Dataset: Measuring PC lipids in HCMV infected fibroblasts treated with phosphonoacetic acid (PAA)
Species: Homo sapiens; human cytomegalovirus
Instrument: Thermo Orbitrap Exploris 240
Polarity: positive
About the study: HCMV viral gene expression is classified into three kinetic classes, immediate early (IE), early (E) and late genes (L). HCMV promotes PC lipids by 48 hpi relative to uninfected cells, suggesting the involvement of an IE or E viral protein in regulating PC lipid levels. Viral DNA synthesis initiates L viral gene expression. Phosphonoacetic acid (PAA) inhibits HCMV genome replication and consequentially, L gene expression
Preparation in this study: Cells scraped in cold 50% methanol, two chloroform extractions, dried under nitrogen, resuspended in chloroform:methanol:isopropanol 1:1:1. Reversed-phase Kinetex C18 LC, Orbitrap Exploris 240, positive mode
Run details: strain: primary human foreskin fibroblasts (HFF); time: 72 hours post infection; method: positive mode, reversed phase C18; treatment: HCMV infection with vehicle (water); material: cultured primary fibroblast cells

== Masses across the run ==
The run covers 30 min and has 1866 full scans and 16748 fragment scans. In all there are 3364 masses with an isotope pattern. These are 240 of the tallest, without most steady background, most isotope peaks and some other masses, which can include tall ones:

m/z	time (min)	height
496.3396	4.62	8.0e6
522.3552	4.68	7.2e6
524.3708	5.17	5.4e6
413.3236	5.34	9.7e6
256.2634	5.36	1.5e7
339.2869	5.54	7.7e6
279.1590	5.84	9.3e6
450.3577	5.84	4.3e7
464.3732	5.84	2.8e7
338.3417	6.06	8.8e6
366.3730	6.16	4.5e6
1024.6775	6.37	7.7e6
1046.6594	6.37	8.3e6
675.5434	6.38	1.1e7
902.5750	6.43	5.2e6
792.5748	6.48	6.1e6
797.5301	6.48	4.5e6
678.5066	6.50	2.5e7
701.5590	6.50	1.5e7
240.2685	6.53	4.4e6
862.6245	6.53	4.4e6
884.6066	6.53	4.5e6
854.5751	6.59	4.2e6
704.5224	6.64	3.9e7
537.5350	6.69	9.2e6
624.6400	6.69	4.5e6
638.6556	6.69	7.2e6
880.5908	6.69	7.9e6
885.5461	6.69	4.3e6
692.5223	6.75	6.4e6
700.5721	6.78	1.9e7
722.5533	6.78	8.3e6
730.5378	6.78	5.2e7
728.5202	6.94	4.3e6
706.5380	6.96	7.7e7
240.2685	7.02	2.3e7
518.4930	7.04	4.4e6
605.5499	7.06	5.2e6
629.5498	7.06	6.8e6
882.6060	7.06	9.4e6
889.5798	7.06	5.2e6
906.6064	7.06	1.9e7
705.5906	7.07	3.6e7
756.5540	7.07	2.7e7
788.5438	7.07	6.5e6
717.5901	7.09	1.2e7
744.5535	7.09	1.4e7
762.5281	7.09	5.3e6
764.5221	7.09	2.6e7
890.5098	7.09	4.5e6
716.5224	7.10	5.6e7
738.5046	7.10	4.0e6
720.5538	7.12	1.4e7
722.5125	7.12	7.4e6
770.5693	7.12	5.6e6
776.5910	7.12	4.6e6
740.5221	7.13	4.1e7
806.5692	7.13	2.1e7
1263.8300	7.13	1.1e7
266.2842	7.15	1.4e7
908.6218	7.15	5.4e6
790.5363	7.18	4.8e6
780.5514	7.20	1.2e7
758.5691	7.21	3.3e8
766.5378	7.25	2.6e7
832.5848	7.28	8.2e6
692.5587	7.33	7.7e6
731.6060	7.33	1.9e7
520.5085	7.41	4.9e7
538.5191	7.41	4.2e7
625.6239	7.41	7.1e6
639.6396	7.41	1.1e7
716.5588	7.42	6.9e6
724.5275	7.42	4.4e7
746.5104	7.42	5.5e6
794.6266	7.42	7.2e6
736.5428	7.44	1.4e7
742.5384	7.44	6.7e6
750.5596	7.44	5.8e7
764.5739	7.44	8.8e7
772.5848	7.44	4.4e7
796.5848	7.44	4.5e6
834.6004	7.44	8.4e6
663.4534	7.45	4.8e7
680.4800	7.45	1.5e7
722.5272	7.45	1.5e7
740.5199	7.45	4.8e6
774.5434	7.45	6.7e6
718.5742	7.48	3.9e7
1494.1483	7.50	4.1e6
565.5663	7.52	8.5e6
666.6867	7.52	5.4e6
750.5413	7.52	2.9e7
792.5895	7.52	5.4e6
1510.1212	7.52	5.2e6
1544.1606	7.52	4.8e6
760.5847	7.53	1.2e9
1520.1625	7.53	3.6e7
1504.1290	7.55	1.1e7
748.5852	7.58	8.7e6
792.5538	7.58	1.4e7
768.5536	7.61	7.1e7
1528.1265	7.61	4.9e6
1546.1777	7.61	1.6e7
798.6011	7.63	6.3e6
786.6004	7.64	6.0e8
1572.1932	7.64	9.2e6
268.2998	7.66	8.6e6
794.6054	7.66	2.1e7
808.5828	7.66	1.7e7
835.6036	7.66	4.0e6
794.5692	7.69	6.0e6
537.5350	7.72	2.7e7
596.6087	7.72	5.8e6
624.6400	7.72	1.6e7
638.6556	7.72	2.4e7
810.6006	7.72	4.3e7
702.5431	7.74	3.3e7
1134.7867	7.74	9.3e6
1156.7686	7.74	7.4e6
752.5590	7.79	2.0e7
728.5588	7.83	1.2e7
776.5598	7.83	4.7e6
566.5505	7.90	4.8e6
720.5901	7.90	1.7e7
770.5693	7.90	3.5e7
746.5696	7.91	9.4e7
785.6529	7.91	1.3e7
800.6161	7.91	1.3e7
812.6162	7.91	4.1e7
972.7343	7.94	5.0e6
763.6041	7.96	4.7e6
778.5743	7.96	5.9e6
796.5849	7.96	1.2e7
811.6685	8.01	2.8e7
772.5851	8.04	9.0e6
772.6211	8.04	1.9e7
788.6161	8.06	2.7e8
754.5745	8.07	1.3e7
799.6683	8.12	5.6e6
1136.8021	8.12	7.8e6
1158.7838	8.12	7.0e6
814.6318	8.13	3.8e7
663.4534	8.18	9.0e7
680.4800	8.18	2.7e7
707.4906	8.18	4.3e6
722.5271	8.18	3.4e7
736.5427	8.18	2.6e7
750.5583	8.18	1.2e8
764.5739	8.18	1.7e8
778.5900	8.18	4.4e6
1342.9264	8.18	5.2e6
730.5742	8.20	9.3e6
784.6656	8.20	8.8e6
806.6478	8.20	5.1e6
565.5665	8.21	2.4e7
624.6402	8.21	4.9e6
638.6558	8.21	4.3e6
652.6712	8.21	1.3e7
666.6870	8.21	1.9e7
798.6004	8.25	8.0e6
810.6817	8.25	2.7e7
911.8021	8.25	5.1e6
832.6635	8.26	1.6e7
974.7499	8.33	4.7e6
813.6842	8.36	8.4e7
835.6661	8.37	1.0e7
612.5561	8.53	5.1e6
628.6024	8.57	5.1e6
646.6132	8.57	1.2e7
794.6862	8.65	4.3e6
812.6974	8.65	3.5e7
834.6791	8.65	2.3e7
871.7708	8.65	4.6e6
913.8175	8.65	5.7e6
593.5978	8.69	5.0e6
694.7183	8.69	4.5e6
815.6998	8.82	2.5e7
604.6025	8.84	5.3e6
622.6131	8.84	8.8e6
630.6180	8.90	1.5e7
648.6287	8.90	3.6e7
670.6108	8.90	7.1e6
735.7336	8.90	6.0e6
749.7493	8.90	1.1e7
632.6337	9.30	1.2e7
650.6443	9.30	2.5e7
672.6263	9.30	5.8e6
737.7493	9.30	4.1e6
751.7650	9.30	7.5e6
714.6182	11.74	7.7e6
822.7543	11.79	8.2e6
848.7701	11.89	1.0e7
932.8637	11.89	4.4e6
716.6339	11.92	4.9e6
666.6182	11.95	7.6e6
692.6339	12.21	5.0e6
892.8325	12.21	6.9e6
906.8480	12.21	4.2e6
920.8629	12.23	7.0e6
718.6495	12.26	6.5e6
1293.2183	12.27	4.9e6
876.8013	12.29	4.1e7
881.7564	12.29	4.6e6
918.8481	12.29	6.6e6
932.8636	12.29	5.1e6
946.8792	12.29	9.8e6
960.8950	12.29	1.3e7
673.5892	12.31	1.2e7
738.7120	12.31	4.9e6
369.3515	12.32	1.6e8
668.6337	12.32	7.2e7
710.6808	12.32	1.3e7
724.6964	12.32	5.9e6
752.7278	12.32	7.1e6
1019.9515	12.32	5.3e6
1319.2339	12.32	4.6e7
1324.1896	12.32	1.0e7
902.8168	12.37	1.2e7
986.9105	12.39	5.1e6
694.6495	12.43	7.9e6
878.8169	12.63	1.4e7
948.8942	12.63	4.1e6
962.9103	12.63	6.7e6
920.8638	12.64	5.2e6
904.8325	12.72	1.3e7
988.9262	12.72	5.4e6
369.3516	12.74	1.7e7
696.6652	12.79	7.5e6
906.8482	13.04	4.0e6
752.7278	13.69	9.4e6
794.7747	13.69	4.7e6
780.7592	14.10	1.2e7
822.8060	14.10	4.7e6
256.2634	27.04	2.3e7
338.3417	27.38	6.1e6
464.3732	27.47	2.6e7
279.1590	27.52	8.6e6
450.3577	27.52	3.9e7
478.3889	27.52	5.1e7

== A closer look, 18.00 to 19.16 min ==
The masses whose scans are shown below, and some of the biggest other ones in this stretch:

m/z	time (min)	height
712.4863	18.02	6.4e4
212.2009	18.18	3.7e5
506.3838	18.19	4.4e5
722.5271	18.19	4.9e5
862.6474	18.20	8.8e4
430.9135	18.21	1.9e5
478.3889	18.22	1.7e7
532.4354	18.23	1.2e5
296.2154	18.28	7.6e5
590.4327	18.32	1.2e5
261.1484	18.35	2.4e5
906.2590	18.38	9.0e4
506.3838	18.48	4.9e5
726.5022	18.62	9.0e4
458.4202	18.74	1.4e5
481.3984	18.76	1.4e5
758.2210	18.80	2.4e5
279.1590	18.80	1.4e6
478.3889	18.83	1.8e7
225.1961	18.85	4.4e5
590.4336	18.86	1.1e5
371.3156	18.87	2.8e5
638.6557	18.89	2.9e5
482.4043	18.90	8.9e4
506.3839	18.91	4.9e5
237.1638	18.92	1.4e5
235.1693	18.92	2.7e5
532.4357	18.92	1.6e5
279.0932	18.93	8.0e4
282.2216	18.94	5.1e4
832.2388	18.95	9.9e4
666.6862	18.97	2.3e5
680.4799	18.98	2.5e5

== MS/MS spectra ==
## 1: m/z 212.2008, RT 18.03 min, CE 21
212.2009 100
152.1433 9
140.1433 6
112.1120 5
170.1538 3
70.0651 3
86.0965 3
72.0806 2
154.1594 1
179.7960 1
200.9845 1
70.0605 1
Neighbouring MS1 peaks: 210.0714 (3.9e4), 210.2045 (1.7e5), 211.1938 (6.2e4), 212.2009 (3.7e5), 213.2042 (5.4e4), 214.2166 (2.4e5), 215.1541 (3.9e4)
Composition C13H26NO+; not identified further.
Annotated peaks: 212.2009 = C13H26NO+ precursor; 170.1538 = C10H20NO+ loss of C3H6; 154.1594 = C10H20N+ loss of C3H6O; 152.1433 = C10H18N+ loss of C3H8O; 140.1433 = C9H18N+ loss of C4H8O; 112.1120 = C7H14N+ loss of C6H12O; 86.0965 = C5H12N+ loss of C8H14O; 72.0806 = C4H10N+ loss of C9H16O; 70.0651 = C4H8N+ loss of C9H18O

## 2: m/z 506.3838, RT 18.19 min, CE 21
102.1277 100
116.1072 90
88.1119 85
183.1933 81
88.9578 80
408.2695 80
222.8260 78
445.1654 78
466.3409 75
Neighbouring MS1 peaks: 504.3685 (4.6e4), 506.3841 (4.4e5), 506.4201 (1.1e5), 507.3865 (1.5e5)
Composition C30H52NO5+; not identified further. Some main peaks are unassigned, so the spectrum may be mixed.

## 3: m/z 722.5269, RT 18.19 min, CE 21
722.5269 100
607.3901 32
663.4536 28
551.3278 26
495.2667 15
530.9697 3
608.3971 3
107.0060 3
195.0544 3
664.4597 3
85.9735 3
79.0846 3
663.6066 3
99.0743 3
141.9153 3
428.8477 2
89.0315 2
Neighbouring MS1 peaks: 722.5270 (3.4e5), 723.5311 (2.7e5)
Losses from the precursor: C3H9N to 663.4536. Tentative formulas, best first: C45H73NO4P+, score 0.28. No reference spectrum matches.

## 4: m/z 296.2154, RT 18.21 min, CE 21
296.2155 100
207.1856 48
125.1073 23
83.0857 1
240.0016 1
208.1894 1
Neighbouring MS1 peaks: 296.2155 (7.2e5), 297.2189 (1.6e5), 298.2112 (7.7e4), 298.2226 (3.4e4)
Tentative formulas, best first: C16H30N3S+, score 0.87. Top candidate: [M+H]+ of C16H29N3S. Assuming C16H30N3S+: peaks explained: 207.1856 C13H23N2+, 125.1073 C7H13N2+. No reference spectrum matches.

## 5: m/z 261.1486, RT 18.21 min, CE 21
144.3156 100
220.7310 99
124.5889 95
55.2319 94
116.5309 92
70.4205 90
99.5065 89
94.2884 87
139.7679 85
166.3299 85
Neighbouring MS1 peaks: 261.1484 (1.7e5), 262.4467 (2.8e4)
Composition C16H21O3+; not identified further. This ion alone may not settle the call. Some main peaks are unassigned, so the spectrum may be mixed.

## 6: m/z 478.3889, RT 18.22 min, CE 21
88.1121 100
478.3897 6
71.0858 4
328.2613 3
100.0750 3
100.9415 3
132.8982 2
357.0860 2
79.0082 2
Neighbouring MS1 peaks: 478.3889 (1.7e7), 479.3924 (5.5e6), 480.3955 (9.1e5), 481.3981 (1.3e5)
Best ion formula, uncertain: C29H52NO4+.
Annotated peaks: 478.3897 = C29H52NO4+ precursor; 88.1121 = C5H14N+

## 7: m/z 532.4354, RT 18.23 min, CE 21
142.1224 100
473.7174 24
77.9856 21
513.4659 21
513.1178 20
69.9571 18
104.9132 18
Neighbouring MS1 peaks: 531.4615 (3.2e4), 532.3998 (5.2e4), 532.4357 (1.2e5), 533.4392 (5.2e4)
Tentative formulas, best first: C33H58NO4+, score 0.21. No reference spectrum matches.

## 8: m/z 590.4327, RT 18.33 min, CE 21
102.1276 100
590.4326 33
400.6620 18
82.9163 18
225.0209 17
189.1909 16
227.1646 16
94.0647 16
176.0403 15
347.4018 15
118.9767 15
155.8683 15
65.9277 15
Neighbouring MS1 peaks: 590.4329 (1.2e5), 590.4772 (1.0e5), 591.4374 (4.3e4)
Tentative formulas, best first: C35H61NO4P+, score 0.26. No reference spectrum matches.

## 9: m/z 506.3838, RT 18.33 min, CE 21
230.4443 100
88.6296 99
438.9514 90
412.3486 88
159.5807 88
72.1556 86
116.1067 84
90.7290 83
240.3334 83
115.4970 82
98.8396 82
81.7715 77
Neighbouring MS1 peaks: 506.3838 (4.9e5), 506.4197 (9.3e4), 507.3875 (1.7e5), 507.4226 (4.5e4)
Best ion formula, uncertain: C30H52NO5+. Some main peaks are unassigned, so the spectrum may be mixed.

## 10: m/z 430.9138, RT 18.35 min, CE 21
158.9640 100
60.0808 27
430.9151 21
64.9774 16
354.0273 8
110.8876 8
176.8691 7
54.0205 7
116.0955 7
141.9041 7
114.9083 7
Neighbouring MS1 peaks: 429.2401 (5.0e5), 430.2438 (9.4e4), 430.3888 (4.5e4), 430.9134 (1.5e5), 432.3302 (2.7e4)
Reads as salt cluster ion. This scan alone may not settle the call.

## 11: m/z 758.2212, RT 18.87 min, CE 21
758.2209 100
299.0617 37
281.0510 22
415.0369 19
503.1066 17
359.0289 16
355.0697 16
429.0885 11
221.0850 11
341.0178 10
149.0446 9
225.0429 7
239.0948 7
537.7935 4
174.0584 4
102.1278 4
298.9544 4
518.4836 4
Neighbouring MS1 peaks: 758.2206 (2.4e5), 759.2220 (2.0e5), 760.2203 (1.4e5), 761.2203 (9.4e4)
Formula: undetermined. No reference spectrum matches.

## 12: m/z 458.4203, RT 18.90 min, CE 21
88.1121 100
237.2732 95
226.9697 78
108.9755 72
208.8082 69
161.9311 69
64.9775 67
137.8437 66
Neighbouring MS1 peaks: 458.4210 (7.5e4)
Best ion formula, uncertain: C27H56NO4+. Some main peaks are unassigned, so the spectrum may be mixed.

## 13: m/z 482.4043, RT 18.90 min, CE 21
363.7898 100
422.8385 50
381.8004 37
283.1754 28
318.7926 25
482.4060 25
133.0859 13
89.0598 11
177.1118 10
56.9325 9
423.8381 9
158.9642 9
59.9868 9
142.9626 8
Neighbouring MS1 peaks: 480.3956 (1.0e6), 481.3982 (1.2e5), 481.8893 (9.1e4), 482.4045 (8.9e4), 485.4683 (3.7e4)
Best ion formula, uncertain: C25H56NO7+. This spectrum alone may not be enough to confirm it. Some main peaks are unassigned, so the spectrum may be mixed. The spectrum may be mixed.

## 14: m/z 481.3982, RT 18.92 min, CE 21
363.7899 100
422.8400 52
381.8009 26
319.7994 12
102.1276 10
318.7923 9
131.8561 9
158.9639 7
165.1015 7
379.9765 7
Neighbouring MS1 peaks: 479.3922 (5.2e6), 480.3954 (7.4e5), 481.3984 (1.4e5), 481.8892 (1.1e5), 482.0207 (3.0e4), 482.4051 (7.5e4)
Best ion formula, uncertain: C28H53N2O4+. This ion alone may not settle the call. Some main peaks are unassigned, so the spectrum may be mixed.

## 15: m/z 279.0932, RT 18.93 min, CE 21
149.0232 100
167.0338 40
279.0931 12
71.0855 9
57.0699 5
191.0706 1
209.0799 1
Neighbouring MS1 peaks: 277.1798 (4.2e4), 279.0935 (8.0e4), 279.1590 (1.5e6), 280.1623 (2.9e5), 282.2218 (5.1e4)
Formula: undetermined. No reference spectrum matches. The spectrum may be mixed.

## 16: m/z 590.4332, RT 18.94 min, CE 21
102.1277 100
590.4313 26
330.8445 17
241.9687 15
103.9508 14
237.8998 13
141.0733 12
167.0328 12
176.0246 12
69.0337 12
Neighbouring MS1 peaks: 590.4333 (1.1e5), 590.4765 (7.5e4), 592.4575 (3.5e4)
Formula: undetermined. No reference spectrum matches.

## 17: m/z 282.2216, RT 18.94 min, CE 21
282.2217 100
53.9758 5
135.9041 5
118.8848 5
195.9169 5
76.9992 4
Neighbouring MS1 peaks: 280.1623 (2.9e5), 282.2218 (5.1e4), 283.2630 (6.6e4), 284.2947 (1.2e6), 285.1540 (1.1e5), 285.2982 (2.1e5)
Best ion formula, uncertain: C20H28N+.

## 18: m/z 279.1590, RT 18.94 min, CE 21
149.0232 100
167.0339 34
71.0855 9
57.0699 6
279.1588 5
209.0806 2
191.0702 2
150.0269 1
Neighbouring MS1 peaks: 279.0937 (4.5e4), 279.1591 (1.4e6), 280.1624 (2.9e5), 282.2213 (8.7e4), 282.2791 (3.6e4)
[M+H]+ of C16H22O4; best candidate, uncertain: MEHP, CCCCC(CC)COC(=O)c1ccccc1C(=O)O. Likely class: Benzene and substituted derivatives.
Annotated peaks: 279.1588 = C16H23O4+ precursor; 167.0339 = C8H7O4+ loss of C8H16; 149.0232 = C8H5O3+ loss of C8H18O; 71.0855 = C5H11+; 57.0699 = C4H9+
Chance of each structure for C16H22O4 [M+H]+: 67% MEHP, CCCCC(CC)COC(=O)c1ccccc1C(=O)O; 4% Octyl hydrogen phthalate, CCCCCCCCOC(=O)c1ccccc1C(=O)O; 29% other

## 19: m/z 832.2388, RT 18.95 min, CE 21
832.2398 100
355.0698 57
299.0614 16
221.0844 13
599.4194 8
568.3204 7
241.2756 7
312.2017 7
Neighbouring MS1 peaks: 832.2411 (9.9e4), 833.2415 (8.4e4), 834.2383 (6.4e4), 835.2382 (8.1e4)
Reads as siloxane background ion. This scan alone may not settle the call.

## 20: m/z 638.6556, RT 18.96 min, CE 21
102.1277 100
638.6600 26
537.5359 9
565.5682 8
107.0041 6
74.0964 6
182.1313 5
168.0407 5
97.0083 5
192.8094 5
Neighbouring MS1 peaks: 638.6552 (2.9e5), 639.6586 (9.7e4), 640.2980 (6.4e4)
Tentative formulas, best first: C40H84N3O2+, score 0.15. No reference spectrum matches.

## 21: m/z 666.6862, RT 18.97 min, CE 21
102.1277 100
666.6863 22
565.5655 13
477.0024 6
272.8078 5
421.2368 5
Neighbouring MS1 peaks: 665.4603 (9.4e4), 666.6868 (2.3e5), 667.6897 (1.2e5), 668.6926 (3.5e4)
Tentative formulas, best first: C42H88N3O2+, score 0.15. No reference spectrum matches.

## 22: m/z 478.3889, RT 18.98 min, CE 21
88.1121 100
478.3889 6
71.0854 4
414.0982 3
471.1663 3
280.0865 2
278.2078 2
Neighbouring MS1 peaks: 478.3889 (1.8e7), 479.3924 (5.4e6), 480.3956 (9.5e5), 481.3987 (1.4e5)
Best ion formula, uncertain: C29H52NO4+.
Annotated peaks: 478.3889 = C29H52NO4+ precursor; 88.1121 = C5H14N+; 71.0854 = C5H11+

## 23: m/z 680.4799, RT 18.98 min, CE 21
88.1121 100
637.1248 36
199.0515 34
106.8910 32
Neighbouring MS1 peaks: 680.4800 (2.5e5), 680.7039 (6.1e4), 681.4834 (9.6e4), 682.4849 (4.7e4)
Composition C42H67NO4P+; not identified further. This ion alone may not settle the call.
Annotated peaks: 199.0515 = C9H12O3P+

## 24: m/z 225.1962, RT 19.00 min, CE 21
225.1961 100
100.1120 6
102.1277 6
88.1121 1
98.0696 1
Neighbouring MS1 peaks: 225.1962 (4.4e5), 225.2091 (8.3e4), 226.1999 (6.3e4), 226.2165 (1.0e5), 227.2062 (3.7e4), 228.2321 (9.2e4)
C13H24N2O, seen as [M+H]+; assigned to Dicyclohexylurea, O=C(NC1CCCCC1)NC1CCCCC1. Likely class: Organic carbonic acids and derivatives.
Annotated peaks: 225.1961 = C13H25N2O+ precursor; 102.1277 = C6H16N+ loss of C7H9NO; 100.1120 = C6H14N+ (piece *NC1CCCCC1); 88.1121 = C5H14N+ loss of C8H11NO
Chance of each structure for C13H24N2O [M+H]+: 92% Dicyclohexylurea, O=C(NC1CCCCC1)NC1CCCCC1; 8% other

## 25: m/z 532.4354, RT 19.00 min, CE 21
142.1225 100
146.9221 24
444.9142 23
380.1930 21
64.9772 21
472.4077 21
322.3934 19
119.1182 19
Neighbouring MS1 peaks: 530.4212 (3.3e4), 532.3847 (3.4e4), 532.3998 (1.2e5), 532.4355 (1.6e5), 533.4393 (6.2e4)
Tentative formulas, best first: C33H58NO4+, score 0.11. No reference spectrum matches. The spectrum may be mixed.

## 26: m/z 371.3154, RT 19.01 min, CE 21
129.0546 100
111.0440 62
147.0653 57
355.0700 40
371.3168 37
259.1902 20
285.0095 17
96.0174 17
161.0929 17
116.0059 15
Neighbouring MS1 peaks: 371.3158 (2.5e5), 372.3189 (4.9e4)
[M+H]+ of C22H42O4, probably Di(2-ethylhexyl) adipate, CCCCC(CC)COC(=O)CCCCC(=O)OCC(CC)CCCC.
Annotated peaks: 371.3168 = C22H43O4+ precursor; 259.1902 = C14H27O4+ (piece *OC(=O)CCCCC(=O)OCC(CC)CCCC); 147.0653 = C6H11O4+; 129.0546 = C6H9O3+; 111.0440 = C6H7O2+
Chance of each structure for C22H42O4 [M+H]+: 72% Di(2-ethylhexyl) adipate, CCCCC(CC)COC(=O)CCCCC(=O)OCC(CC)CCCC; 7% Dioctyl adipate, CCCCCCCCOC(=O)CCCCC(=O)OCCCCCCCC; 21% other

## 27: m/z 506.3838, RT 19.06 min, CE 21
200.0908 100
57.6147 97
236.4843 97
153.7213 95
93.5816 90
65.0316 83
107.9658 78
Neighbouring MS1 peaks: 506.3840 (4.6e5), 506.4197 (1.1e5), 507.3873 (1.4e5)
Best ion formula, uncertain: C30H52NO5+. Some main peaks are unassigned, so the spectrum may be mixed.

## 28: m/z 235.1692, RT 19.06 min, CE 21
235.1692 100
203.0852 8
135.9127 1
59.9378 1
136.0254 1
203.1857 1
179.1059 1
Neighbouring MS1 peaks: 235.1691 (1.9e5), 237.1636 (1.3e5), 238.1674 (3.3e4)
Best ion formula, uncertain: C15H23O2+. This scan alone may not settle the call.

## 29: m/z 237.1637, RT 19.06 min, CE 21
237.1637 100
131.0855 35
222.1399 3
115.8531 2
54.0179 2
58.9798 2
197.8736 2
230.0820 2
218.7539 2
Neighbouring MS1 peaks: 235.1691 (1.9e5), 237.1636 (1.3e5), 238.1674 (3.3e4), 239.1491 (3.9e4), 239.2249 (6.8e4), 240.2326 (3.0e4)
Best ion formula, uncertain: C18H21+.
Annotated peaks: 237.1637 = C18H21+ precursor; 131.0855 = C10H11+ loss of C8H10

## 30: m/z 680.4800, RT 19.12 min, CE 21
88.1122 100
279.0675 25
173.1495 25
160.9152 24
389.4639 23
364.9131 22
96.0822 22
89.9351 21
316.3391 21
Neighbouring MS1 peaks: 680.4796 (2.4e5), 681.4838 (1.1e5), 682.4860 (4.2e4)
Composition C42H67NO4P+; not identified further. This ion alone may not settle the call.

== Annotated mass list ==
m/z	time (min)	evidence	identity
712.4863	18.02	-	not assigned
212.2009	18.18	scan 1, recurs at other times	C13H26NO+ (perhaps background, or a peak's tail)
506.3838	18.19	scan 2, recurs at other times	probably C30H52NO5+ (the spectrum may be mixed) (perhaps background, or a peak's tail)
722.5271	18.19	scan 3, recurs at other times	not assigned (perhaps background, or a peak's tail)
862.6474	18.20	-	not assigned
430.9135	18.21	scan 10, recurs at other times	probably a salt cluster ion (perhaps background, or a peak's tail)
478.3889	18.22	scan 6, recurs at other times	tentatively C29H52NO4+ (perhaps background, or a peak's tail)
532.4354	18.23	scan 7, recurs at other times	not assigned (perhaps background, or a peak's tail)
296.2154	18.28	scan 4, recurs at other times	not assigned (perhaps background, or a peak's tail)
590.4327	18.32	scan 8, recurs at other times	not assigned (perhaps background, or a peak's tail)
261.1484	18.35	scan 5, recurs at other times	probably C16H21O3+ (the spectrum may be mixed) (perhaps background, or a peak's tail)
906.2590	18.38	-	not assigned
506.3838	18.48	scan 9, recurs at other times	tentatively C30H52NO5+ (the spectrum may be mixed) (perhaps background, or a peak's tail)
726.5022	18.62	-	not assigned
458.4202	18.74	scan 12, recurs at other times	tentatively C27H56NO4+ (the spectrum may be mixed) (perhaps background, or a peak's tail)
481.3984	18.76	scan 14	tentatively C28H53N2O4+ (the spectrum may be mixed)
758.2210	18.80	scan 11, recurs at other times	not assigned (perhaps background, or a peak's tail)
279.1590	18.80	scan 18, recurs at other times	tentatively MEHP, C16H22O4 [M+H]+, usually a lab contaminant (perhaps background, or a peak's tail)
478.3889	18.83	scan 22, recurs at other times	tentatively C29H52NO4+ (perhaps background, or a peak's tail)
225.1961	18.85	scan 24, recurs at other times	Dicyclohexylurea, C13H24N2O [M+H]+, usually a lab contaminant (perhaps background, or a peak's tail)
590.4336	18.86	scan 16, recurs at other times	not assigned (perhaps background, or a peak's tail)
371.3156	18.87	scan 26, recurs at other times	likely Di(2-ethylhexyl) adipate, C22H42O4 [M+H]+, usually a lab contaminant (perhaps background, or a peak's tail)
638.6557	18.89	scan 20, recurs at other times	not assigned (perhaps background, or a peak's tail)
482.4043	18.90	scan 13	tentatively C25H56NO7+ (the spectrum may be mixed)
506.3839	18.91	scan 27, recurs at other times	tentatively C30H52NO5+ (the spectrum may be mixed) (perhaps background, or a peak's tail)
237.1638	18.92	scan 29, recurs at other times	tentatively C18H21+ (perhaps background, or a peak's tail)
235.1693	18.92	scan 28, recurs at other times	tentatively C15H23O2+ (perhaps background, or a peak's tail)
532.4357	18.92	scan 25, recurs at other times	not assigned (perhaps background, or a peak's tail)
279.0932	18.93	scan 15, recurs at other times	not assigned (perhaps background, or a peak's tail)
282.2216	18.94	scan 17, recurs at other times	tentatively C20H28N+ (perhaps background, or a peak's tail)
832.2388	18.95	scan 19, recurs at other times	probably a siloxane background ion (perhaps background, or a peak's tail)
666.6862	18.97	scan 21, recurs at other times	not assigned (perhaps background, or a peak's tail)
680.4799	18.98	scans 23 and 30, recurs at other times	probably C42H67NO4P+ (perhaps background, or a peak's tail)